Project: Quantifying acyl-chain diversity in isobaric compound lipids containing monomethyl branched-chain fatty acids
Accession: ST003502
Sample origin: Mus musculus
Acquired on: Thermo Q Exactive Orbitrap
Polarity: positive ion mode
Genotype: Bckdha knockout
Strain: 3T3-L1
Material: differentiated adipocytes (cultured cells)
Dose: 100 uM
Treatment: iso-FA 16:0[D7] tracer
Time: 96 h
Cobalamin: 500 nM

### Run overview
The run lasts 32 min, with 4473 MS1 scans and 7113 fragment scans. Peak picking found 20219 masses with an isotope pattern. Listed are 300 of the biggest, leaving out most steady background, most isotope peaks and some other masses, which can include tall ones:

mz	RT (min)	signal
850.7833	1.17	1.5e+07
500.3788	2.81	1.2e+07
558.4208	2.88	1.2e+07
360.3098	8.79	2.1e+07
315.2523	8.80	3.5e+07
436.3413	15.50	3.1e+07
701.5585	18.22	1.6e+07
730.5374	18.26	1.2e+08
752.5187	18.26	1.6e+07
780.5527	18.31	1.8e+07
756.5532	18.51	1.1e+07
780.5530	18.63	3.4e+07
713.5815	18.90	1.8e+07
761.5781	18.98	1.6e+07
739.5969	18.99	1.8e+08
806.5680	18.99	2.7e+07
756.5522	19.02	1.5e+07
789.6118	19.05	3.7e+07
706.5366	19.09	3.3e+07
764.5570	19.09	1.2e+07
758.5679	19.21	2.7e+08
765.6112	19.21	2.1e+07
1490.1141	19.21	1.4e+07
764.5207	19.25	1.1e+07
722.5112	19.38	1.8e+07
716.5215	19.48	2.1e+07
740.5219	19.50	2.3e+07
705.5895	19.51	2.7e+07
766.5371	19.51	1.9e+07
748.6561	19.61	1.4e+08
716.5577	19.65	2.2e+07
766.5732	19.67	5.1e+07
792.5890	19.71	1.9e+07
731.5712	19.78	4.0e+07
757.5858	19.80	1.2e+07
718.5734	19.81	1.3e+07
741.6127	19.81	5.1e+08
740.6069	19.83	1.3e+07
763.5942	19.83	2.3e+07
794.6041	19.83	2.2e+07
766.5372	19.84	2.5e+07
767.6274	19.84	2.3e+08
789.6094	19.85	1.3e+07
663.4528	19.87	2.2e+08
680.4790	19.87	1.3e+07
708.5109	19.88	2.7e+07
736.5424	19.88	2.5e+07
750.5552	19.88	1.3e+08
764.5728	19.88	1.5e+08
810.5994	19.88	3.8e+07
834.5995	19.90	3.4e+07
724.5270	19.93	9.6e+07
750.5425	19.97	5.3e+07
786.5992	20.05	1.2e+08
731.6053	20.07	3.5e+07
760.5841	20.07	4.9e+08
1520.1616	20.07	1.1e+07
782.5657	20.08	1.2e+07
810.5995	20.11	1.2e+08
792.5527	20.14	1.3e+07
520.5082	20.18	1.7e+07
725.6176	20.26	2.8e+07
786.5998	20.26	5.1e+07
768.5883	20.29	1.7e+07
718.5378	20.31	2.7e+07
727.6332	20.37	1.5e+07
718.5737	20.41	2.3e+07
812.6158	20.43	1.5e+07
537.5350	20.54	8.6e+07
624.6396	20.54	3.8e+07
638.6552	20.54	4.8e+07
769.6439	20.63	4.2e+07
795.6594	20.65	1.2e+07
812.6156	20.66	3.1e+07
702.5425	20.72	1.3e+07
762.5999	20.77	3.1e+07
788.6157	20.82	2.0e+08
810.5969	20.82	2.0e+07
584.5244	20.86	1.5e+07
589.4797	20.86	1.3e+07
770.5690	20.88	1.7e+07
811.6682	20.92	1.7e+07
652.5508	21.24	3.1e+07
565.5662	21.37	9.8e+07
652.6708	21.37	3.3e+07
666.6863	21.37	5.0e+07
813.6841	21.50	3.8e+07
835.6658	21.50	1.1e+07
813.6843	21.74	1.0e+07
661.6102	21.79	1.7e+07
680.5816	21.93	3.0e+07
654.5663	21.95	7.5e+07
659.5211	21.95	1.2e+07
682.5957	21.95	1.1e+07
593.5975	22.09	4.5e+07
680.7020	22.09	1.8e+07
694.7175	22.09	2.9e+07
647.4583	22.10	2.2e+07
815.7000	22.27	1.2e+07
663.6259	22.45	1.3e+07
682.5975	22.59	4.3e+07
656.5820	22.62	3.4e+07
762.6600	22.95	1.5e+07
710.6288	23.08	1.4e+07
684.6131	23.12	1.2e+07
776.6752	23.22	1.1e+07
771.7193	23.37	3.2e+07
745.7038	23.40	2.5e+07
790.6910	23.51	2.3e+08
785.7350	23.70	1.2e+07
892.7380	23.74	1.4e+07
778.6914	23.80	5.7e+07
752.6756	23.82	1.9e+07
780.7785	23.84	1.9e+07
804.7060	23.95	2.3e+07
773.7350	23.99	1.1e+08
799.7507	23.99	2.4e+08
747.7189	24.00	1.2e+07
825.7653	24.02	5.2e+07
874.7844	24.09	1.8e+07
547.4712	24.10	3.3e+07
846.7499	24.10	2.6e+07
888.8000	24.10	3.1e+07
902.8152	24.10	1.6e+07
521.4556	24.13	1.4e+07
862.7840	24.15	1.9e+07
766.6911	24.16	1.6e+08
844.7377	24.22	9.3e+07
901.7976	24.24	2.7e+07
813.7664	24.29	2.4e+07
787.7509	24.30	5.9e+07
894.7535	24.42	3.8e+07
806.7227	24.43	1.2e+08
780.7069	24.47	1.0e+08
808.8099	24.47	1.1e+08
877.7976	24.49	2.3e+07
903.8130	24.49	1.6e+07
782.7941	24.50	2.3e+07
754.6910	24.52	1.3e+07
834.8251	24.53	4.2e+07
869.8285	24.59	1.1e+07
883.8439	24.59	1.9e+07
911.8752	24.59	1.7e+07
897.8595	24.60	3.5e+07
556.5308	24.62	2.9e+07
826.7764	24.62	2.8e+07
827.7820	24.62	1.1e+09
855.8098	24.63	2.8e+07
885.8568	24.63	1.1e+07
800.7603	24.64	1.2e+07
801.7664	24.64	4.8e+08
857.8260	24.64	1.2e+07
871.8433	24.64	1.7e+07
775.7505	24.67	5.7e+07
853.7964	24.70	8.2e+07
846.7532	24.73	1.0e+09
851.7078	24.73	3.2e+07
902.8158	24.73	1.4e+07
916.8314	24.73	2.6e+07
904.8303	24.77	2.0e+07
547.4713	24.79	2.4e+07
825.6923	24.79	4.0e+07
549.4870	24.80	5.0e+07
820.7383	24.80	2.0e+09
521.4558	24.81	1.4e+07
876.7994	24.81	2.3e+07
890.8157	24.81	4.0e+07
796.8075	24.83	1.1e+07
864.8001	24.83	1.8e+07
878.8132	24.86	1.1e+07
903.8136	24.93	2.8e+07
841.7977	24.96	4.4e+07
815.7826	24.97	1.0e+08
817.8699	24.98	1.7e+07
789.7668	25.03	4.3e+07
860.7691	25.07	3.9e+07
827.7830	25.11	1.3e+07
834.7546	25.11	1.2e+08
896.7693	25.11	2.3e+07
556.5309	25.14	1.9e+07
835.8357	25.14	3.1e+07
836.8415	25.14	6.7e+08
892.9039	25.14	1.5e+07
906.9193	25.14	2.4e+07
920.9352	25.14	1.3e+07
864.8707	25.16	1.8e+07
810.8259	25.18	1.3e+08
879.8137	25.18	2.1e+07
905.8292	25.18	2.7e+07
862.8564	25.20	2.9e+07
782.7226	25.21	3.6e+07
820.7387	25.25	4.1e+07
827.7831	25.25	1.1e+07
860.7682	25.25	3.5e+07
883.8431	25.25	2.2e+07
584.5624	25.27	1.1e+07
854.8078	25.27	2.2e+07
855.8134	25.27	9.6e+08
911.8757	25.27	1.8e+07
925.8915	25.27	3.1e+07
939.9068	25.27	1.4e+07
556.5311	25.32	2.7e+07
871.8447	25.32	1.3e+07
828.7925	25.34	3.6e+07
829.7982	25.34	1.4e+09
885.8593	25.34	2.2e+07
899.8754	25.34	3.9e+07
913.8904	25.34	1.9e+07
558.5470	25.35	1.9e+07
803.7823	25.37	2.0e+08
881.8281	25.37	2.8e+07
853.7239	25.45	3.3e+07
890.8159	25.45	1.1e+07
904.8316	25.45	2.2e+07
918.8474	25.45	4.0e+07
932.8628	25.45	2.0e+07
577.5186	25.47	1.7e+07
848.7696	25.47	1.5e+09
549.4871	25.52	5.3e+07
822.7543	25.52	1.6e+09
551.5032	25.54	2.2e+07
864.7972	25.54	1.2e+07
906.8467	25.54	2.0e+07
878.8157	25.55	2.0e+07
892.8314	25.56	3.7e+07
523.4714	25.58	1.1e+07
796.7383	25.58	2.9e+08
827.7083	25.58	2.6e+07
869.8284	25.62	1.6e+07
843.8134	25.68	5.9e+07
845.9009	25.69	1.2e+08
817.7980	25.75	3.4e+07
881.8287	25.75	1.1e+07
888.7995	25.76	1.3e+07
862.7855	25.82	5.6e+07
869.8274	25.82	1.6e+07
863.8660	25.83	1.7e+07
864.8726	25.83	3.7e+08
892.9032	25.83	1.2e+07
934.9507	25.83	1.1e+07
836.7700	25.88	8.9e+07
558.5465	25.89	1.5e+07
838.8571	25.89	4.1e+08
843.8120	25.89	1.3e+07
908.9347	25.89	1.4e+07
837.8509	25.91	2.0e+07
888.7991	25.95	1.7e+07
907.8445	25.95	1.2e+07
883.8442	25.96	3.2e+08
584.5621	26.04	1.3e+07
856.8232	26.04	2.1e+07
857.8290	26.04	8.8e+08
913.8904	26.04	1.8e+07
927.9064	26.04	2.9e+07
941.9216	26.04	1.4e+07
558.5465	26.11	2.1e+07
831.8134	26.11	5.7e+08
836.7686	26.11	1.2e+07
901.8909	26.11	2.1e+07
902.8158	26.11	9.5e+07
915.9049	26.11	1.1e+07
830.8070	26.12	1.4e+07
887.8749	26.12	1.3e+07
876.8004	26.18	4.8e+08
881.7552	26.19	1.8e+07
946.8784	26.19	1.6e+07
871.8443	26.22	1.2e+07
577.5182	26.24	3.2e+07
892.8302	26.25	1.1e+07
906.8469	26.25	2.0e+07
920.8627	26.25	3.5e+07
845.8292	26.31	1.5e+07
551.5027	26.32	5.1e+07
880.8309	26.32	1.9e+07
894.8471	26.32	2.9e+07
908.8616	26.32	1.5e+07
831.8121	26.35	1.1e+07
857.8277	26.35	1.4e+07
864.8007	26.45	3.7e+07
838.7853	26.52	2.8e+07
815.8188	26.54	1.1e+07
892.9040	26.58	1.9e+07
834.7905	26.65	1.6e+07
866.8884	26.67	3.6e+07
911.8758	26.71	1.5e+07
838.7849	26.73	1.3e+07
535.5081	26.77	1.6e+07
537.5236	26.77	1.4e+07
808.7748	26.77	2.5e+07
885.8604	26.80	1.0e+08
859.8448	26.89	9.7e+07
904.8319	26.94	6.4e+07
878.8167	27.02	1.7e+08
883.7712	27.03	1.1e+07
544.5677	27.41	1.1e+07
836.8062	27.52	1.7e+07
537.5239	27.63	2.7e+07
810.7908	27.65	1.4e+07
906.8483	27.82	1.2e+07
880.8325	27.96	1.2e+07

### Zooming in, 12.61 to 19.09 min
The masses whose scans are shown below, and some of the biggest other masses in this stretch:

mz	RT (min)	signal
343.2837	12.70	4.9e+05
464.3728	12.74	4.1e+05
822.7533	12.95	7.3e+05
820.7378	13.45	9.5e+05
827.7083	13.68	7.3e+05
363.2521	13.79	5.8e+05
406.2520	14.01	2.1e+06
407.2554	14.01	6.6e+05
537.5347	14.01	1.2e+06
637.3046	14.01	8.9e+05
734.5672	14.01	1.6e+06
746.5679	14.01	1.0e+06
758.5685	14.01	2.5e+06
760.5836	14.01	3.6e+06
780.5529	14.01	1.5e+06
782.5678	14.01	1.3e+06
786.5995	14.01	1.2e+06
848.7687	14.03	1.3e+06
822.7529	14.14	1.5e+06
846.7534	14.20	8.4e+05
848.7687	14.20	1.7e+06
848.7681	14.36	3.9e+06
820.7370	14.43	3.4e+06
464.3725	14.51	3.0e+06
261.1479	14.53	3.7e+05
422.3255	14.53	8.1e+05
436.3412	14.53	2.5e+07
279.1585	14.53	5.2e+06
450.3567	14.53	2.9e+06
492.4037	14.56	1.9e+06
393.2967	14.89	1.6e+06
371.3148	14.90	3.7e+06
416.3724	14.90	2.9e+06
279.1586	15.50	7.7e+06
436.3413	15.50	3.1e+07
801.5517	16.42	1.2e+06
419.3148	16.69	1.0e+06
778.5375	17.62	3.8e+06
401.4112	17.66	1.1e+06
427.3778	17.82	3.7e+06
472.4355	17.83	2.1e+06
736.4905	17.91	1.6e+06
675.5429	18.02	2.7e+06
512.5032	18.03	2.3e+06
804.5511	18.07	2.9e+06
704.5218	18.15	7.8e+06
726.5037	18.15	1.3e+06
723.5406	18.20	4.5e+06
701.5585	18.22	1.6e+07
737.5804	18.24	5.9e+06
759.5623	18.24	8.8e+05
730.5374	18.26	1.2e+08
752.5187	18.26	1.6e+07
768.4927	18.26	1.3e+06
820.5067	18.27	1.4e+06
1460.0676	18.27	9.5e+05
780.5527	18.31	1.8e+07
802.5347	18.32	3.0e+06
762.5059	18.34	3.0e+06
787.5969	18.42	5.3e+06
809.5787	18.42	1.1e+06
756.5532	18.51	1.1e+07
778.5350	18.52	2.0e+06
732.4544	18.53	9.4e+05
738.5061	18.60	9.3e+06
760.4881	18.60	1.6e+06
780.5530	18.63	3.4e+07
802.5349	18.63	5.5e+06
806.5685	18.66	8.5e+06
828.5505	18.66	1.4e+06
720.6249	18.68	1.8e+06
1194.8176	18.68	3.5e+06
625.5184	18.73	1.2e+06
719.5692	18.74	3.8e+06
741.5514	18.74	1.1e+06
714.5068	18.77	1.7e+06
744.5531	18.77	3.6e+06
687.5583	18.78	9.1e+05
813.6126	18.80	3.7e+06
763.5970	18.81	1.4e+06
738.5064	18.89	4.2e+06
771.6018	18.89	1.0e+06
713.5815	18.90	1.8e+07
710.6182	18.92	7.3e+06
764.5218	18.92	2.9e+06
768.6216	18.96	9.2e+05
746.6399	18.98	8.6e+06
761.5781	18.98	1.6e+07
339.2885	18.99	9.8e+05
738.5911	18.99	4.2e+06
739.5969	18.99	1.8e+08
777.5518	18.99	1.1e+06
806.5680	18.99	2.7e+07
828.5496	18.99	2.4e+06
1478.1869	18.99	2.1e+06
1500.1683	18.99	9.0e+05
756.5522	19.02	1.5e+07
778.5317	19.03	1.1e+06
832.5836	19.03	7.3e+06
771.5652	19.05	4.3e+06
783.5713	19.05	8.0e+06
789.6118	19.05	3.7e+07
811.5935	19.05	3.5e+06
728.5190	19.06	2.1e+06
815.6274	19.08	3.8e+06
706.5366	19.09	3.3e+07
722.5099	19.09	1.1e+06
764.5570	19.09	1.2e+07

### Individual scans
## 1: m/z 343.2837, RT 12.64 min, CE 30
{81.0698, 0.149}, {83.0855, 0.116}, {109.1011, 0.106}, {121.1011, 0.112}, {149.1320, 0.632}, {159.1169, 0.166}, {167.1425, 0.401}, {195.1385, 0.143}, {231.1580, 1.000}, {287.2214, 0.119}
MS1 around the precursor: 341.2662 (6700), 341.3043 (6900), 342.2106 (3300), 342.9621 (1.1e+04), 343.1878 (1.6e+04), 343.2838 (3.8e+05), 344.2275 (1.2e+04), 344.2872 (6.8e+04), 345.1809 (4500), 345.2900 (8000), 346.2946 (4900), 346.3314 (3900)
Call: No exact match. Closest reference: Dibutyl sebacate, CCCCOC(=O)CCCCCCCCC(=O)OCCCC ([M+H]+ 315.2530), shifted by +28.0313 (+C2H4). (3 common, 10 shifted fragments) Formula C20H38O4, [M+H]+. The scaffold is a hypothesis.
Fragment ions: 81.0698 C6H9+ | 83.0855 C6H11+ | 109.1011 C8H13+ | 121.1011 C9H13+ | 149.1320 C11H17+ | 159.1169 C12H15+ | 167.1425 C11H19O+ | 231.1580 C12H23O4+ | 287.2214 C16H31O4+ (C4H8 lost)

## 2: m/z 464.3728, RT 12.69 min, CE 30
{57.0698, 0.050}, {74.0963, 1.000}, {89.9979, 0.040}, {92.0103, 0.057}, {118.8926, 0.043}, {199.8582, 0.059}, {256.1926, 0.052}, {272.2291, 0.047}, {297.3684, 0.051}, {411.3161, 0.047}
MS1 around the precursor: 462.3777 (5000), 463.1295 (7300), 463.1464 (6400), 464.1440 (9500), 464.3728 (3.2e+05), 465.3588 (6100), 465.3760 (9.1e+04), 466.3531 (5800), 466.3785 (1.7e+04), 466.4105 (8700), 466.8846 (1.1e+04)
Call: Ion formula probably C28H50NO4+.
Fragment ions: 57.0698 C4H9+ | 74.0963 C4H12N+

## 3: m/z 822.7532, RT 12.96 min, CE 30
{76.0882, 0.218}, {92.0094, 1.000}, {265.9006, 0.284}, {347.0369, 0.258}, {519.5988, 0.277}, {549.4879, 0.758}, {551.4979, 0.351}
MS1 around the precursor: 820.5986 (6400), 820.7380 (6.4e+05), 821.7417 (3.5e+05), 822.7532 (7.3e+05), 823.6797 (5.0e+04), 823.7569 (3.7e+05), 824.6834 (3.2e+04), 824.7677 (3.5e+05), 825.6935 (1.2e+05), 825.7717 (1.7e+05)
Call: C51H100NO6+; most likely C51H96O6 as [M+NH4]+. No structure assigned.
Fragment ions: 549.4879 C35H65O4+

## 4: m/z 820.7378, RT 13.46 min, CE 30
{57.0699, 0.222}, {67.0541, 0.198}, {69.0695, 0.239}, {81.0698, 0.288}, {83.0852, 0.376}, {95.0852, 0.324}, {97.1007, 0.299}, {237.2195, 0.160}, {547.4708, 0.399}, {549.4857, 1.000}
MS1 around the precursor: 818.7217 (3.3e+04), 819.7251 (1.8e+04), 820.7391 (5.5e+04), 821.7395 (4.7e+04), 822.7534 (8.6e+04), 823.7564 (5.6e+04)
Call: Lipid: TG 48:2 (C51H94O6, [M+NH4]+).
Fragment ions: 57.0699 C4H9+ | 67.0541 C5H7+ | 69.0695 C5H9+ | 81.0698 C6H9+ | 83.0852 C6H11+ | 95.0852 C7H11+ | 97.1007 C7H13+ | 547.4708 C35H63O4+ | 549.4857 C35H65O4+

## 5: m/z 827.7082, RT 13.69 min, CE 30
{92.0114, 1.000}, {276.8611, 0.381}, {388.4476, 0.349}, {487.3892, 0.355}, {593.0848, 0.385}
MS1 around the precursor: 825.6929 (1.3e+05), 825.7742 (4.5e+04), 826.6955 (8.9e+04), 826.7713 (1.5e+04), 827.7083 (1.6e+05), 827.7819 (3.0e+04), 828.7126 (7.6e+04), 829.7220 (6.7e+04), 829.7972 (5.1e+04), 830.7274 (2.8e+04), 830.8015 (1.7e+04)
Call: Ion formula probably C51H96NaO6+. Another ion of the same compound would help confirm this. Much of the strong signal is not assigned to this ion.

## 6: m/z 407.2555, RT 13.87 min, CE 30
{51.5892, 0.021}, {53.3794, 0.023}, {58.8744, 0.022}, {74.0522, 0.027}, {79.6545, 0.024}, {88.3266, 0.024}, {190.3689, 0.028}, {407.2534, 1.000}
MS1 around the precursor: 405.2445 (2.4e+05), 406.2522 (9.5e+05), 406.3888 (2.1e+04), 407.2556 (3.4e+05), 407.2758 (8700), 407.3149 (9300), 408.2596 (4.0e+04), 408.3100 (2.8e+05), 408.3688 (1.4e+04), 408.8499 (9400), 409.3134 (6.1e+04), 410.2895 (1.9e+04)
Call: Ion formula probably C30H32N+. The selected precursor is its M+1 isotope peak.

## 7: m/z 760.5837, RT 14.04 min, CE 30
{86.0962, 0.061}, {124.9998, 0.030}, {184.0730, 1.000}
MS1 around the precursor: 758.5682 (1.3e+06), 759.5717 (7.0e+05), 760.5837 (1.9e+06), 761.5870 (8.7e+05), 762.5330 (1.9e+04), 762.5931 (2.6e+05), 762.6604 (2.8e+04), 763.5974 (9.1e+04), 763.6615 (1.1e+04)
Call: PC 34:1, C42H82NO8P, [M+H]+; phosphatidylcholine by its class-specific fragments. Only the total of carbons and double bonds is known.
Fragment ions: 86.0962 C5H12N+ | 184.0730 C5H15NO4P+

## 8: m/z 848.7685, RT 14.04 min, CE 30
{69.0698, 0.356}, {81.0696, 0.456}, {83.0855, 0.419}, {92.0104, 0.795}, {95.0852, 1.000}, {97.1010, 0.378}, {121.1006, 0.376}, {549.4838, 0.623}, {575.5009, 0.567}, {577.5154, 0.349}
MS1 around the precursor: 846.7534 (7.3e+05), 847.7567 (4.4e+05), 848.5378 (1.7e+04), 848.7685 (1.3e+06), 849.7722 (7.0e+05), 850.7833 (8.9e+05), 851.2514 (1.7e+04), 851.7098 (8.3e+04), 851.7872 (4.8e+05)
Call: [M+NH4]+ of TG 50:2, C53H98O6 (rule-based lipid annotation).
Fragment ions: 69.0698 C5H9+ | 81.0696 C6H9+ | 83.0855 C6H11+ | 95.0852 C7H11+ | 97.1010 C7H13+ | 121.1006 C9H13+ | 575.5009 C37H67O4+ | 577.5154 C37H69O4+

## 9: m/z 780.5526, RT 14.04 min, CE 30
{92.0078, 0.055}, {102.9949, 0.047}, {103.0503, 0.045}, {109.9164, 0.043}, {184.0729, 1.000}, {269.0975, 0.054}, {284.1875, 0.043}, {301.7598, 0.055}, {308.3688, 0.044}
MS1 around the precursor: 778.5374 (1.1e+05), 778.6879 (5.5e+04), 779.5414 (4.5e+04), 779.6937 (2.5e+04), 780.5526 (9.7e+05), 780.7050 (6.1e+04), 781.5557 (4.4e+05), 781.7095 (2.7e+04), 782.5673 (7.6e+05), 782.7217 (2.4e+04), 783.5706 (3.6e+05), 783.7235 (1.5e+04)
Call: C44H79NO8P+; most likely C44H78NO8P as [M+H]+. No structure assigned.
Fragment ions: 184.0729 C5H15NO4P+

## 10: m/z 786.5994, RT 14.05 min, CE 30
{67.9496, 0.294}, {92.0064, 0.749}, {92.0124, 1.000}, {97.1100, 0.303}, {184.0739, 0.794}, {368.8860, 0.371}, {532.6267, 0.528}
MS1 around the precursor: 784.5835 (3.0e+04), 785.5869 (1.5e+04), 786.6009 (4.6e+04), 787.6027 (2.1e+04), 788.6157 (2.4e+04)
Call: Level 3: PC 36:2 | C44H84NO8P | [M+H]+.

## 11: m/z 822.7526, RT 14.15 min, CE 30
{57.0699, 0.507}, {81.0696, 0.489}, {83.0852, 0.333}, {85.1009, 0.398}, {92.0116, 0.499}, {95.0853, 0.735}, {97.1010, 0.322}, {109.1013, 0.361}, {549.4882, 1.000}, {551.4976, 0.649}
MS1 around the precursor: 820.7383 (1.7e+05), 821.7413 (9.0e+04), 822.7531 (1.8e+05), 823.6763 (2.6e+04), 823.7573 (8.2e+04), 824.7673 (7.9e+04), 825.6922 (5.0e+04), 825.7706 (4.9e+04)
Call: C51H100NO6+; most likely C51H96O6 as [M+NH4]+. No structure assigned.
Fragment ions: 57.0699 C4H9+ | 81.0696 C6H9+ | 83.0852 C6H11+ | 85.1009 C6H13+ | 95.0853 C7H11+ | 97.1010 C7H13+ | 109.1013 C8H13+ | 549.4882 C35H65O4+

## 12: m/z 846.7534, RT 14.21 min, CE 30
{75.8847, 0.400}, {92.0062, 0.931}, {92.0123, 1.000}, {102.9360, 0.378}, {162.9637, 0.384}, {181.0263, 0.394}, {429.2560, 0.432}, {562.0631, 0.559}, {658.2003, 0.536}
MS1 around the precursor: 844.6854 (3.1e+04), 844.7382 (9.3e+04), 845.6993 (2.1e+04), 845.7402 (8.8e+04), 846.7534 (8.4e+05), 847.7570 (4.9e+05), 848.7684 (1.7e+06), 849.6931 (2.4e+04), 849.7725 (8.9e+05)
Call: Ion formula probably C53H100NO6+. Much of the strong signal is not assigned to this ion.

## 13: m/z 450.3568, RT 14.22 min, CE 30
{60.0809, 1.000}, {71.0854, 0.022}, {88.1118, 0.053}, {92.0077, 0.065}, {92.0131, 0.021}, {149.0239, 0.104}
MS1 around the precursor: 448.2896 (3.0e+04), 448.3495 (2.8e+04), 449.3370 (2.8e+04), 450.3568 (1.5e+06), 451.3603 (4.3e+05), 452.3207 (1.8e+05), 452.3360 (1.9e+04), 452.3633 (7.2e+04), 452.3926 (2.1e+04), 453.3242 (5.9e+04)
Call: Ion formula C27H48NO4+; adduct and structure open. A better scan would help confirm this.
Fragment ions: 60.0809 C3H10N+ | 88.1118 C5H14N+

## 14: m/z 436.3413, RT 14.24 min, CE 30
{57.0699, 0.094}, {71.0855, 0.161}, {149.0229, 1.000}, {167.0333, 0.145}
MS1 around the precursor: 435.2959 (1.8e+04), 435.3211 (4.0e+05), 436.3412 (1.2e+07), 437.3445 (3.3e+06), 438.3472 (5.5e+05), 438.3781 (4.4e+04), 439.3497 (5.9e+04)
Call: C26H46NO4+; most likely C26H42O4 as [M+NH4]+. No structure assigned. Likely class: Benzene and substituted derivatives.
Fragment ions: 57.0699 C4H9+ | 71.0855 C5H11+ | 149.0229 C8H5O3+ | 167.0333 C8H7O4+
Candidates for C26H42O4 [M+NH4]+, with the chance of each: Dinonyl phthalate, CCCCCCCCCOC(=O)c1ccccc1C(=O)OCCCCCCCCC (0.11) | Octyl decyl phthalate, CCCCCCCCCCOC(=O)c1ccccc1C(=O)OCCCCCCCC (0.05) | 1-O-heptyl 2-O-undecyl benzene-1,2-dicarboxylate, CCCCCCCCCCCOC(=O)c1ccccc1C(=O)OCCCCCCC (0.04) | bis(2-ethylheptyl) benzene-1,2-dicarboxylate, CCCCCC(CC)COC(=O)c1ccccc1C(=O)OCC(CC)CCCCC (0.03) | not listed (0.77)

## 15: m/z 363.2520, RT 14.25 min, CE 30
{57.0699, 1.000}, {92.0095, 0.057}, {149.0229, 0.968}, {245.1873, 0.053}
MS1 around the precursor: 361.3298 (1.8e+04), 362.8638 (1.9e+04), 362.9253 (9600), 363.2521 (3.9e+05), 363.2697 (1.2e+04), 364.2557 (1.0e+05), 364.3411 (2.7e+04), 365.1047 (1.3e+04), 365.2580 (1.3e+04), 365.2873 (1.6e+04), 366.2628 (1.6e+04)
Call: C22H35O4+; most likely C22H34O4 as [M+H]+. No structure assigned.
Fragment ions: 57.0699 C4H9+ | 149.0229 C8H5O3+
Candidates for C22H34O4 [M+H]+, with the chance of each: Diisoheptyl phthalate, CC(C)CCCCOC(=O)c1ccccc1C(=O)OCCCCC(C)C (0.23) | Diheptyl phthalate, CCCCCCCOC(=O)c1ccccc1C(=O)OCCCCCCC (0.18) | not listed (0.59)

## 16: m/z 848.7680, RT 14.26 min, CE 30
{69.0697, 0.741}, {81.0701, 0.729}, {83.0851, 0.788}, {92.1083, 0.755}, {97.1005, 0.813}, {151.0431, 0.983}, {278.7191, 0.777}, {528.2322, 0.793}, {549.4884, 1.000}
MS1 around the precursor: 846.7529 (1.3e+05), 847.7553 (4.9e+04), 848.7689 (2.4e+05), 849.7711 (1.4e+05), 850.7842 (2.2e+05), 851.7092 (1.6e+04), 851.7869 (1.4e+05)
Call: Ion formula probably C53H102NO6+.

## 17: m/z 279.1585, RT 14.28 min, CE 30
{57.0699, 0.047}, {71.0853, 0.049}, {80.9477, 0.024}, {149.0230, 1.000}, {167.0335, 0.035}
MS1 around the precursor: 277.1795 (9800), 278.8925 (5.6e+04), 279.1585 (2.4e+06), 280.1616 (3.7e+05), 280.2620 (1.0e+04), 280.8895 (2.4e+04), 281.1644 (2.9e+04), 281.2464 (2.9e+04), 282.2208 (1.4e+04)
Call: Tentatively MEHP, CCCCC(CC)COC(=O)c1ccccc1C(=O)O (C16H22O4, [M+H]+). Likely class: Benzene and substituted derivatives.
Fragment ions: 57.0699 C4H9+ | 71.0853 C5H11+ | 149.0230 C8H5O3+
Candidates for C16H22O4 [M+H]+, with the chance of each: MEHP, CCCCC(CC)COC(=O)c1ccccc1C(=O)O (0.66) | Octyl hydrogen phthalate, CCCCCCCCOC(=O)c1ccccc1C(=O)O (0.04) | not listed (0.30)

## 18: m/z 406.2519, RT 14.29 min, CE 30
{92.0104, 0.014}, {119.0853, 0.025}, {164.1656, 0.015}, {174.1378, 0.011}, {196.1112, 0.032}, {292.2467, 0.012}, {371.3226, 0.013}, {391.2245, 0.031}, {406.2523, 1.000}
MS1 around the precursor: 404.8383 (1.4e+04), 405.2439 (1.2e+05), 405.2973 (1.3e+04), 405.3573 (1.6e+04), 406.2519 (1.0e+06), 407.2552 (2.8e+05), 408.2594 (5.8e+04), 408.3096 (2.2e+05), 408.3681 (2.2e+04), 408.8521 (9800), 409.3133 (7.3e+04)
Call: Tentatively diAMS, CC(C)(c1ccccc1)c1ccc(Nc2ccc(C(C)(C)c3ccccc3)cc2)cc1 (C30H31N, [M+H]+).

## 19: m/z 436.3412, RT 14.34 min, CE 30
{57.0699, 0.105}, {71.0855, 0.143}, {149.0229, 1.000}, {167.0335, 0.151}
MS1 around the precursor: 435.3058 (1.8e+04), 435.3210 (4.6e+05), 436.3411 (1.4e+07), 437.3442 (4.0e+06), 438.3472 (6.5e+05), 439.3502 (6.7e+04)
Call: C26H46NO4+; most likely C26H42O4 as [M+NH4]+. No structure assigned.
Fragment ions: 57.0699 C4H9+ | 71.0855 C5H11+ | 149.0229 C8H5O3+ | 167.0335 C8H7O4+
Candidates for C26H42O4 [M+NH4]+, with the chance of each: Dinonyl phthalate, CCCCCCCCCOC(=O)c1ccccc1C(=O)OCCCCCCCCC (0.11) | Octyl decyl phthalate, CCCCCCCCCCOC(=O)c1ccccc1C(=O)OCCCCCCCC (0.05) | 1-O-heptyl 2-O-undecyl benzene-1,2-dicarboxylate, CCCCCCCCCCCOC(=O)c1ccccc1C(=O)OCCCCCCC (0.04) | bis(2-ethylheptyl) benzene-1,2-dicarboxylate, CCCCCC(CC)COC(=O)c1ccccc1C(=O)OCC(CC)CCCCC (0.03) | not listed (0.77)

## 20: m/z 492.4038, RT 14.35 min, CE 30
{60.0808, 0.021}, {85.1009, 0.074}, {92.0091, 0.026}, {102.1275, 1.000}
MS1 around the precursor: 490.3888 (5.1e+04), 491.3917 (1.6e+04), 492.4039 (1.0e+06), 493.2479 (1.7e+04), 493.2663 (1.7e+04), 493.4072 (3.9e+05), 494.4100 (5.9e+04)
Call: Ion formula probably C30H54NO4+.
Fragment ions: 85.1009 C6H13+

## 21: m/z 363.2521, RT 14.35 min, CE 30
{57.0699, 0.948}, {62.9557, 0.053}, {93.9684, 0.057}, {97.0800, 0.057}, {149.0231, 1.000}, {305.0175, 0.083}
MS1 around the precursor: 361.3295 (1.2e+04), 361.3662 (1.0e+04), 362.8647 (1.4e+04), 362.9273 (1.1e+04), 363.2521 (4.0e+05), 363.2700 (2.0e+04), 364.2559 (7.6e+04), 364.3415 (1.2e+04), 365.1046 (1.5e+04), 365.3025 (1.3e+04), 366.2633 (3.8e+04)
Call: Ion formula C22H35O4+; adduct and structure open.
Fragment ions: 57.0699 C4H9+ | 149.0231 C8H5O3+
Candidates for C22H34O4 [M+H]+, with the chance of each: Diisoheptyl phthalate, CC(C)CCCCOC(=O)c1ccccc1C(=O)OCCCCC(C)C (0.27) | Diheptyl phthalate, CCCCCCCOC(=O)c1ccccc1C(=O)OCCCCCCC (0.17) | not listed (0.56)

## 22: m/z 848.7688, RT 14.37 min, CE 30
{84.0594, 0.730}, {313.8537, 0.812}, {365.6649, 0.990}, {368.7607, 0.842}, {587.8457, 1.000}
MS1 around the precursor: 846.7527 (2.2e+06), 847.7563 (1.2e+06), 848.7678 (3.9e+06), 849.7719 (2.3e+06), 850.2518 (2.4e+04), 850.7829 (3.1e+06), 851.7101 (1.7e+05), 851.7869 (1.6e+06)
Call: Ion formula probably C53H102NO6+. Much of the strong signal is not assigned to this ion.

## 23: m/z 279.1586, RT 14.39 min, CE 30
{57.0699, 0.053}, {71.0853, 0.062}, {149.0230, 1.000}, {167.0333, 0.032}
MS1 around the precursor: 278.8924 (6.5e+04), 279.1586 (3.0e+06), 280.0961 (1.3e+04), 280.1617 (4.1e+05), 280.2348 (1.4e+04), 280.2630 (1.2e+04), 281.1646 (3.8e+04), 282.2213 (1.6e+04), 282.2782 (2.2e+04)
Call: Tentatively MEHP, CCCCC(CC)COC(=O)c1ccccc1C(=O)O (C16H22O4, [M+H]+).
Fragment ions: 57.0699 C4H9+ | 71.0853 C5H11+ | 149.0230 C8H5O3+
Candidates for C16H22O4 [M+H]+, with the chance of each: MEHP, CCCCC(CC)COC(=O)c1ccccc1C(=O)O (0.66) | Octyl hydrogen phthalate, CCCCCCCCOC(=O)c1ccccc1C(=O)O (0.04) | not listed (0.30)

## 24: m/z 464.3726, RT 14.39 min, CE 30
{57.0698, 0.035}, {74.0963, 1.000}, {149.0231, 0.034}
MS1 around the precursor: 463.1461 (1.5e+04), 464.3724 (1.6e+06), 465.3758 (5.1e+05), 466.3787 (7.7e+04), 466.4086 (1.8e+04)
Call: Ion formula probably C28H50NO4+.
Fragment ions: 74.0963 C4H12N+

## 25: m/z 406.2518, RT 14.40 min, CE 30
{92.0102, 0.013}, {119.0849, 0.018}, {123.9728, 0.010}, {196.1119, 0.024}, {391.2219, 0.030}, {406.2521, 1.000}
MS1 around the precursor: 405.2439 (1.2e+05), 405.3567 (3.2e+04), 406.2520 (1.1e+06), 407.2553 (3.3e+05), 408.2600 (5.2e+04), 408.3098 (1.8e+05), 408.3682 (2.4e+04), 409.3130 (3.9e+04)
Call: Ion formula C30H32N+; adduct and structure open.

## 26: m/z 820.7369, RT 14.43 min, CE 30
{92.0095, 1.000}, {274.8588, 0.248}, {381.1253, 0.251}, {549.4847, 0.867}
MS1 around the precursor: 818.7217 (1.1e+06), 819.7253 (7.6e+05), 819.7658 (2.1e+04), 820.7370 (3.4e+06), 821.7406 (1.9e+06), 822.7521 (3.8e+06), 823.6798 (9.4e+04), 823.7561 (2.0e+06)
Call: Ion formula probably C51H98NO6+.
Fragment ions: 549.4847 C35H65O4+

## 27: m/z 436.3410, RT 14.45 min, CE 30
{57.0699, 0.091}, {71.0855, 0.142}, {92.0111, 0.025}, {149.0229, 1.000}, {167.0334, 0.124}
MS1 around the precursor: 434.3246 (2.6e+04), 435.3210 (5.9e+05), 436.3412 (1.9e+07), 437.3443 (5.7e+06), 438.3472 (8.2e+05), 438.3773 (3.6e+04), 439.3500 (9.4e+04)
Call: C26H46NO4+; most likely C26H42O4 as [M+NH4]+. No structure assigned.
Fragment ions: 57.0699 C4H9+ | 71.0855 C5H11+ | 149.0229 C8H5O3+ | 167.0334 C8H7O4+
Candidates for C26H42O4 [M+NH4]+, with the chance of each: Dinonyl phthalate, CCCCCCCCCOC(=O)c1ccccc1C(=O)OCCCCCCCCC (0.11) | Octyl decyl phthalate, CCCCCCCCCCOC(=O)c1ccccc1C(=O)OCCCCCCCC (0.05) | 1-O-heptyl 2-O-undecyl benzene-1,2-dicarboxylate, CCCCCCCCCCCOC(=O)c1ccccc1C(=O)OCCCCCCC (0.04) | bis(2-ethylheptyl) benzene-1,2-dicarboxylate, CCCCCC(CC)COC(=O)c1ccccc1C(=O)OCC(CC)CCCCC (0.03) | not listed (0.77)

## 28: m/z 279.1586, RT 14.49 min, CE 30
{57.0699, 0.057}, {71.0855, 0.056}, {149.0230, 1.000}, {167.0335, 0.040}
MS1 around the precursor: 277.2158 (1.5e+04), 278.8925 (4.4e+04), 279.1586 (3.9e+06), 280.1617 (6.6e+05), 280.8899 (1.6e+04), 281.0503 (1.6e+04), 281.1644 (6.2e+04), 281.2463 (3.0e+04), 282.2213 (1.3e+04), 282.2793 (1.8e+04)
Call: Tentatively MEHP, CCCCC(CC)COC(=O)c1ccccc1C(=O)O (C16H22O4, [M+H]+). Likely class: Benzene and substituted derivatives.
Fragment ions: 57.0699 C4H9+ | 71.0855 C5H11+ | 149.0230 C8H5O3+
Candidates for C16H22O4 [M+H]+, with the chance of each: MEHP, CCCCC(CC)COC(=O)c1ccccc1C(=O)O (0.66) | Octyl hydrogen phthalate, CCCCCCCCOC(=O)c1ccccc1C(=O)O (0.04) | not listed (0.30)

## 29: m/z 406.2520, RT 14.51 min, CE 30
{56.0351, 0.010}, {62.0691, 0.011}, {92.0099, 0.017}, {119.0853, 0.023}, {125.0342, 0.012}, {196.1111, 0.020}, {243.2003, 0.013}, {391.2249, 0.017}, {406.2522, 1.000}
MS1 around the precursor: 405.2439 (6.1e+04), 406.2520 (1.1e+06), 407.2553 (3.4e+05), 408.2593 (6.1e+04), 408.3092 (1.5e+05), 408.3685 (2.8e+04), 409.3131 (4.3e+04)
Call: Ion formula C30H32N+; adduct and structure open. A better scan would help confirm this.

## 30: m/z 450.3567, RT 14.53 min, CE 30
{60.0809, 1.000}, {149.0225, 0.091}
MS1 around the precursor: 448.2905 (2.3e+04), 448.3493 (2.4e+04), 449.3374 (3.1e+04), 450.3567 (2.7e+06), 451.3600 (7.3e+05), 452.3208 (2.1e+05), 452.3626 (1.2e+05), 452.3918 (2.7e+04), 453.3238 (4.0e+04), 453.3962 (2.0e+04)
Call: Ion formula C27H48NO4+; adduct and structure open.
Fragment ions: 60.0809 C3H10N+ | 149.0225 C8H5O3+

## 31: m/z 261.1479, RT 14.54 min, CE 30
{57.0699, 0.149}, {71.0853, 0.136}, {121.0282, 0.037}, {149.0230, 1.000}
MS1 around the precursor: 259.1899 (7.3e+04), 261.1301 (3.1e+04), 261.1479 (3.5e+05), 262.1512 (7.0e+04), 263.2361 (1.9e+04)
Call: Ion formula C16H21O3+; adduct and structure open. Likely class: Benzene and substituted derivatives.
Fragment ions: 57.0699 C4H9+ | 71.0853 C5H11+ | 149.0230 C8H5O3+

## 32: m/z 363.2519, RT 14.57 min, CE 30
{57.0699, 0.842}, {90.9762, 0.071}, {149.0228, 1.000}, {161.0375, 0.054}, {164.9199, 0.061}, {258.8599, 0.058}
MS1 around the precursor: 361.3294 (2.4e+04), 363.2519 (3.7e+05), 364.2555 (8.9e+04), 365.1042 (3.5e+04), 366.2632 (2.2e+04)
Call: C22H35O4+; most likely C22H34O4 as [M+H]+. No structure assigned.
Fragment ions: 57.0699 C4H9+ | 149.0228 C8H5O3+
Candidates for C22H34O4 [M+H]+, with the chance of each: Diisoheptyl phthalate, CC(C)CCCCOC(=O)c1ccccc1C(=O)OCCCCC(C)C (0.23) | Diheptyl phthalate, CCCCCCCOC(=O)c1ccccc1C(=O)OCCCCCCC (0.18) | not listed (0.59)

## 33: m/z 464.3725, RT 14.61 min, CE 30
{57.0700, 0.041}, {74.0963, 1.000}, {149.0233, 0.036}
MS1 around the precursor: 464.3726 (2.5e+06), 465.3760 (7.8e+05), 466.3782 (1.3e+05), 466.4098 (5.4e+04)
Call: Ion formula probably C28H50NO4+.
Fragment ions: 57.0700 C4H9+ | 74.0963 C4H12N+

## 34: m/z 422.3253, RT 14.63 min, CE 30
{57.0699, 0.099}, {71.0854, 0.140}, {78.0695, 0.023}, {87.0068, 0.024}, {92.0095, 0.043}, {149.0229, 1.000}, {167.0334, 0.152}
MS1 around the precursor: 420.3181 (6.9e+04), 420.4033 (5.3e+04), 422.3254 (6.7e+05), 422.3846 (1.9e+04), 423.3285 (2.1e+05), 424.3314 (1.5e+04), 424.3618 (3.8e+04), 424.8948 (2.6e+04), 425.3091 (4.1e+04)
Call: C25H44NO4+; most likely C25H40O4 as [M+NH4]+. No structure assigned.
Fragment ions: 57.0699 C4H9+ | 71.0854 C5H11+ | 149.0229 C8H5O3+ | 167.0334 C8H7O4+

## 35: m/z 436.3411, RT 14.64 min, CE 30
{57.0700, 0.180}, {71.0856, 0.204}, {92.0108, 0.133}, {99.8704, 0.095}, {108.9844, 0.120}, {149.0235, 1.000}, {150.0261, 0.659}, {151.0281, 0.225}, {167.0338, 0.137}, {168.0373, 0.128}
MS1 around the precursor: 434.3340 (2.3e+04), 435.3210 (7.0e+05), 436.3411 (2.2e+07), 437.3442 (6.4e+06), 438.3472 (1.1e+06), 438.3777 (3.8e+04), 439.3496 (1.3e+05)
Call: Likely Diisononyl phthalate, CC(C)CCCCCCOC(=O)c1ccccc1C(=O)OCCCCCCC(C)C or a close isomer (C26H42O4, [M+NH4]+).
Fragment ions: 57.0700 C4H9+ | 71.0856 C5H11+ | 149.0235 C8H5O3+ | 167.0338 C8H7O4+
Candidates for C26H42O4 [M+NH4]+, with the chance of each: Diisononyl phthalate, CC(C)CCCCCCOC(=O)c1ccccc1C(=O)OCCCCCCC(C)C (0.37) | Bis(3,5,5-trimethylhexyl) phthalate, CC(CCOC(=O)c1ccccc1C(=O)OCCC(C)CC(C)(C)C)CC(C)(C)C (0.06) | Dinonyl phthalate, CCCCCCCCCOC(=O)c1ccccc1C(=O)OCCCCCCCCC (0.04) | not listed (0.53)

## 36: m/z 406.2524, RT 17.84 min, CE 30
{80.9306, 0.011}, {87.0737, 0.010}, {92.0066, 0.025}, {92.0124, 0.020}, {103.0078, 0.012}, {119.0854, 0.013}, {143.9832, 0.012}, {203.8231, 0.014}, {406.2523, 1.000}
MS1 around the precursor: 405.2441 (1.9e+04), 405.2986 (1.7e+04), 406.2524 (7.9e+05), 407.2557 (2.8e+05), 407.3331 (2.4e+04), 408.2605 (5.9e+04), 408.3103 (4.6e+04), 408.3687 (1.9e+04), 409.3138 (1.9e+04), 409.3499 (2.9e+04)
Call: Ion formula C30H32N+; adduct and structure open. A better scan would help confirm this.

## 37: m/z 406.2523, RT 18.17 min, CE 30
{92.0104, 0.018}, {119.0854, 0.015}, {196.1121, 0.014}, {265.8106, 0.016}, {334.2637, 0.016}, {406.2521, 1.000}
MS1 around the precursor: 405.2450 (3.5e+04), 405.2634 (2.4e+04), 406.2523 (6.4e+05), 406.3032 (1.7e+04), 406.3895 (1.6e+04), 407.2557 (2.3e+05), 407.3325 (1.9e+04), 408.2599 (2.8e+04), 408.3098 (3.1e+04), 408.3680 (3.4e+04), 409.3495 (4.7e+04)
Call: Ion formula probably C30H32N+.

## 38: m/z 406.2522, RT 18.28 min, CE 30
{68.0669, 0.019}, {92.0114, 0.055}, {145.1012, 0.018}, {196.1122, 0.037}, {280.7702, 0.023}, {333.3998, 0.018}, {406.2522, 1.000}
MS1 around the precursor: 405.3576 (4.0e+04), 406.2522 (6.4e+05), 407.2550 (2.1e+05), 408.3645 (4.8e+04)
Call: Ion formula probably C30H32N+. A better scan would help confirm this.

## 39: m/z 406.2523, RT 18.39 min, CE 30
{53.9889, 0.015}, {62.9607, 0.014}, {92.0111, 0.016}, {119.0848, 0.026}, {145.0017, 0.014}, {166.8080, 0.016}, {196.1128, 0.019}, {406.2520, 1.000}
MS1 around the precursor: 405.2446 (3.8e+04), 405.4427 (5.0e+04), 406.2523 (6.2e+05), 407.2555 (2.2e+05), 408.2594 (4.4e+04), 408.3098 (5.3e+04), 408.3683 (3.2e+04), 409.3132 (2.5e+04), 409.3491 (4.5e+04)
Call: Ion formula probably C30H32N+.

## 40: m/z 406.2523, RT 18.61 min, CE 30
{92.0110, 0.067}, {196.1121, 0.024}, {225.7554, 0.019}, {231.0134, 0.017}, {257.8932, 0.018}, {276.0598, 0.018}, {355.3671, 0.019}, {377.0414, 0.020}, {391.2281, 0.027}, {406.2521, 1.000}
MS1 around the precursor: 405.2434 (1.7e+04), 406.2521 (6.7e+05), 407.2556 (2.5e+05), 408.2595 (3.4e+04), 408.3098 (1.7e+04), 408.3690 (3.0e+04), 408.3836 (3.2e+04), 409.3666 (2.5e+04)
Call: Ion formula probably C30H32N+. A better scan would help confirm this.

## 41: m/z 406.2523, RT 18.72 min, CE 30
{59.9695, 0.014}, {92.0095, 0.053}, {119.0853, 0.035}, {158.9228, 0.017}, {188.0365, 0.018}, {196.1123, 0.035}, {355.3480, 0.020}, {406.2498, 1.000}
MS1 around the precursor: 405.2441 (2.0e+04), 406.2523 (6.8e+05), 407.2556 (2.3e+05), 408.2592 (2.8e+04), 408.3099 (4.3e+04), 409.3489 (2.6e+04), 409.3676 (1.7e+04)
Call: Ion formula probably C30H32N+. A better scan would help confirm this.

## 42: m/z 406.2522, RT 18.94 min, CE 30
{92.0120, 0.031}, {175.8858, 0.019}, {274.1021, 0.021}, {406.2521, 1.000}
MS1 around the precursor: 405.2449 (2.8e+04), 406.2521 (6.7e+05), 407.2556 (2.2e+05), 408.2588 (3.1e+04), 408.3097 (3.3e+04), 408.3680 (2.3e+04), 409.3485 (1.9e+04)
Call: Ion formula probably C30H32N+. A better scan would help confirm this.

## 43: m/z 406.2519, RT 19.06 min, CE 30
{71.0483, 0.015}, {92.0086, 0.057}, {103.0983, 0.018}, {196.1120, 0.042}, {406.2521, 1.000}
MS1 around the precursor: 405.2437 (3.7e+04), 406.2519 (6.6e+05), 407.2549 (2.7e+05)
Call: Ion formula probably C30H32N+. A better scan would help confirm this.

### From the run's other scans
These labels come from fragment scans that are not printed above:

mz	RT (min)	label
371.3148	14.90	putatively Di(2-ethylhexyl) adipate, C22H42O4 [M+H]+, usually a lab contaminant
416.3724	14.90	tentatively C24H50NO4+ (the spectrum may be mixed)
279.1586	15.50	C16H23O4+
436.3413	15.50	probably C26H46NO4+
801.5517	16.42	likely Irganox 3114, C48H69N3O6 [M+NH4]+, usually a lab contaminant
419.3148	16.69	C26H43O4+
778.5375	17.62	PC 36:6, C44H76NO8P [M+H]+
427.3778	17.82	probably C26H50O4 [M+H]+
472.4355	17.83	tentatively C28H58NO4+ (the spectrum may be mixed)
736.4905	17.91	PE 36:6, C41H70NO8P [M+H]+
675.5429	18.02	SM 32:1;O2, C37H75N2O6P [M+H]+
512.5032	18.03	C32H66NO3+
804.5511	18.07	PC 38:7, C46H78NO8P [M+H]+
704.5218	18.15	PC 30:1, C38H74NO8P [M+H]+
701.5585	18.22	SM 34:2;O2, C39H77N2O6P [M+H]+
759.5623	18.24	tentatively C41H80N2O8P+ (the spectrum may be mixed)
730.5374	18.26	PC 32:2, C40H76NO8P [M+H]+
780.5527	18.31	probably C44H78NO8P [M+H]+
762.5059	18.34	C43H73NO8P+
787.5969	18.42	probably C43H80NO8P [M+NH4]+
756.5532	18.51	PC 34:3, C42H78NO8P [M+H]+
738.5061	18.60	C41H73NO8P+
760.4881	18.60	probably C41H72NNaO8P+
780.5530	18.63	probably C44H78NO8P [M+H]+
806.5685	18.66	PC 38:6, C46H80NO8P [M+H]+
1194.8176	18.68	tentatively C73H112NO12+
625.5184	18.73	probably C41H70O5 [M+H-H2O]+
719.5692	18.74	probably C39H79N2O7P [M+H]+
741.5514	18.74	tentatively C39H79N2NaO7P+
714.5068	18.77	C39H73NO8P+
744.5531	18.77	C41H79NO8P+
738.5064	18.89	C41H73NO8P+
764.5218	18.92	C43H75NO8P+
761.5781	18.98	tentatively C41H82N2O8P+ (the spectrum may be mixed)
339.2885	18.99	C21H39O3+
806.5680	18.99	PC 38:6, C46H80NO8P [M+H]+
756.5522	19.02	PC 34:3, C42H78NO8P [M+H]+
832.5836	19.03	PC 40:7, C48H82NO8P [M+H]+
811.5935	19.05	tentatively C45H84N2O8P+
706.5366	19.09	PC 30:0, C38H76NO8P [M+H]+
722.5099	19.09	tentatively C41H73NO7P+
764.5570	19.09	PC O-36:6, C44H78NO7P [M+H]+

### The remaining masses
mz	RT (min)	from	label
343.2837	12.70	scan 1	probably C20H38O4 [M+H]+
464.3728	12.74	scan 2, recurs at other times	tentatively C28H50NO4+ (perhaps background, or a peak's tail)
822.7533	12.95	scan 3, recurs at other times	probably C51H96O6 [M+NH4]+ (perhaps background, or a peak's tail)
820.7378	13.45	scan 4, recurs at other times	TG 48:2, C51H94O6 [M+NH4]+ (perhaps background, or a peak's tail)
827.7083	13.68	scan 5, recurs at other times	tentatively C51H96NaO6+ (the spectrum may be mixed) (perhaps background, or a peak's tail)
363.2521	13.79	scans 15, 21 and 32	probably C22H34O4 [M+H]+
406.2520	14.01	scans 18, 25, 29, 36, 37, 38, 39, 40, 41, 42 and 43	tentatively diAMS, C30H31N [M+H]+, usually a lab contaminant
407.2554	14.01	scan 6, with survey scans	probably an isotope peak of 406.2520
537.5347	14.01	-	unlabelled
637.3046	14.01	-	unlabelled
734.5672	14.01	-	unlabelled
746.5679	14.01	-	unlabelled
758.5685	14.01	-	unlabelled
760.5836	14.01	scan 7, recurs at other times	PC 34:1, C42H82NO8P [M+H]+ (perhaps background, or a peak's tail)
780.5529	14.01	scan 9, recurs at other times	probably C44H78NO8P [M+H]+ (perhaps background, or a peak's tail)
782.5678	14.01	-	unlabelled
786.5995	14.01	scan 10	PC 36:2, C44H84NO8P [M+H]+
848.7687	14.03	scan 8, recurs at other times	TG 50:2, C53H98O6 [M+NH4]+ (perhaps background, or a peak's tail)
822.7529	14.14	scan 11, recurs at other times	probably C51H96O6 [M+NH4]+ (perhaps background, or a peak's tail)
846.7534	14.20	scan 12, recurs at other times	tentatively C53H100NO6+ (the spectrum may be mixed) (perhaps background, or a peak's tail)
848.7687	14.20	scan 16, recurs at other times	tentatively C53H102NO6+ (perhaps background, or a peak's tail)
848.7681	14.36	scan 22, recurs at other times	tentatively C53H102NO6+ (the spectrum may be mixed) (perhaps background, or a peak's tail)
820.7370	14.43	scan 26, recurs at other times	tentatively C51H98NO6+ (perhaps background, or a peak's tail)
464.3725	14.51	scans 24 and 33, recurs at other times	tentatively C28H50NO4+ (perhaps background, or a peak's tail)
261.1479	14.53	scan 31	C16H21O3+
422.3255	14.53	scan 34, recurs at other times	probably C25H40O4 [M+NH4]+ (perhaps background, or a peak's tail)
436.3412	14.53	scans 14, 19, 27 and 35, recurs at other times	likely Diisononyl phthalate or an isomer, C26H42O4 [M+NH4]+, usually a lab contaminant (perhaps background, or a peak's tail)
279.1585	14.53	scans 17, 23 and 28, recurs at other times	tentatively MEHP, C16H22O4 [M+H]+, usually a lab contaminant (perhaps background, or a peak's tail)
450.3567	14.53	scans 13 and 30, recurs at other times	probably C27H48NO4+ (perhaps background, or a peak's tail)
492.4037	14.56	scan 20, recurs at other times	tentatively C30H54NO4+ (perhaps background, or a peak's tail)
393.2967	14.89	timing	probably [M+Na]+ of the molecule that gives 371.3148 (putatively Di(2-ethylhexyl) adipate), usually a lab contaminant
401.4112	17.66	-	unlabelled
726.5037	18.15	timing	probably [M+Na]+ of the molecule that gives 704.5218 (PC 30:1)
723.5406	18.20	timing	probably [M+Na]+ of the molecule that gives 701.5585 (SM 34:2;O2)
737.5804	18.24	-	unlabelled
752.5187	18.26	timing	probably [M+Na]+ of the molecule that gives 730.5374 (PC 32:2)
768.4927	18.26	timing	probably [M+K]+ of the molecule that gives 730.5374 (PC 32:2)
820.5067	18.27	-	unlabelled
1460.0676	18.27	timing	probably [2M+H]+ of the molecule that gives 730.5374 (PC 32:2)
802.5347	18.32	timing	probably [M+Na]+ of the molecule that gives 780.5527 (C44H78NO8P)
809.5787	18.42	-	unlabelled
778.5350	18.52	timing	probably [M+Na]+ of the molecule that gives 756.5532 (PC 34:3)
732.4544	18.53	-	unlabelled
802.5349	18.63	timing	probably [M+Na]+ of the molecule that gives 780.5530 (C44H78NO8P)
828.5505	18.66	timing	probably [M+Na]+ of the molecule that gives 806.5685 (PC 38:6)
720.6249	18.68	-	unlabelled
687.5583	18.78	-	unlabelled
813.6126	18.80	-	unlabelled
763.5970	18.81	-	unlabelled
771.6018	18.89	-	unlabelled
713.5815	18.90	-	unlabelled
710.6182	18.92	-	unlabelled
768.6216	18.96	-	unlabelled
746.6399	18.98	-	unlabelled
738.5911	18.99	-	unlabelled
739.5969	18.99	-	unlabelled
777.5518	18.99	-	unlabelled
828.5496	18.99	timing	probably [M+Na]+ of the molecule that gives 806.5680 (PC 38:6)
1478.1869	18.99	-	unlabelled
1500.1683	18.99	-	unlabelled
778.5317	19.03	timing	probably [M+Na]+ of the molecule that gives 756.5522 (PC 34:3)
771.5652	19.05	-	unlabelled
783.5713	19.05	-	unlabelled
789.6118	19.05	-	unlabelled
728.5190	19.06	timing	probably [M+Na]+ of the molecule that gives 706.5366 (PC 30:0)
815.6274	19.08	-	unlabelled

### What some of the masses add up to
- At 14.90 min, 2 masses probably come from one molecule, putatively Di(2-ethylhexyl) adipate (C22H42O4), usually a lab contaminant: 371.3148 [M+H]+ and 393.2967 [M+Na]+.
- At 18.15 min, 2 masses probably come from one molecule, PC 30:1 (C38H74NO8P): 704.5218 [M+H]+ and 726.5037 [M+Na]+.
- At 18.22 min, 2 masses probably come from one molecule, SM 34:2;O2 (C39H77N2O6P): 701.5585 [M+H]+ and 723.5406 [M+Na]+.
- At 18.26 min, 4 masses probably come from one molecule, PC 32:2 (C40H76NO8P): 730.5374 [M+H]+, 752.5187 [M+Na]+, 768.4927 [M+K]+ and 1460.0676 [2M+H]+.
- At 18.31 min, 2 masses probably come from one molecule, C44H78NO8P: 780.5527 [M+H]+ and 802.5347 [M+Na]+.
- At 18.51 min, 2 masses probably come from one molecule, PC 34:3 (C42H78NO8P): 756.5532 [M+H]+ and 778.5350 [M+Na]+.
- At 18.63 min, 2 masses probably come from one molecule, C44H78NO8P: 780.5530 [M+H]+ and 802.5349 [M+Na]+.
- At 18.66 min, 2 masses probably come from one molecule, PC 38:6 (C46H80NO8P): 806.5685 [M+H]+ and 828.5505 [M+Na]+.
- At 18.99 min, 2 masses probably come from one molecule, PC 38:6 (C46H80NO8P): 806.5680 [M+H]+ and 828.5496 [M+Na]+.
- At 19.02 min, 2 masses probably come from one molecule, PC 34:3 (C42H78NO8P): 756.5522 [M+H]+ and 778.5317 [M+Na]+.
- At 19.09 min, 2 masses probably come from one molecule, PC 30:0 (C38H76NO8P): 706.5366 [M+H]+ and 728.5190 [M+Na]+.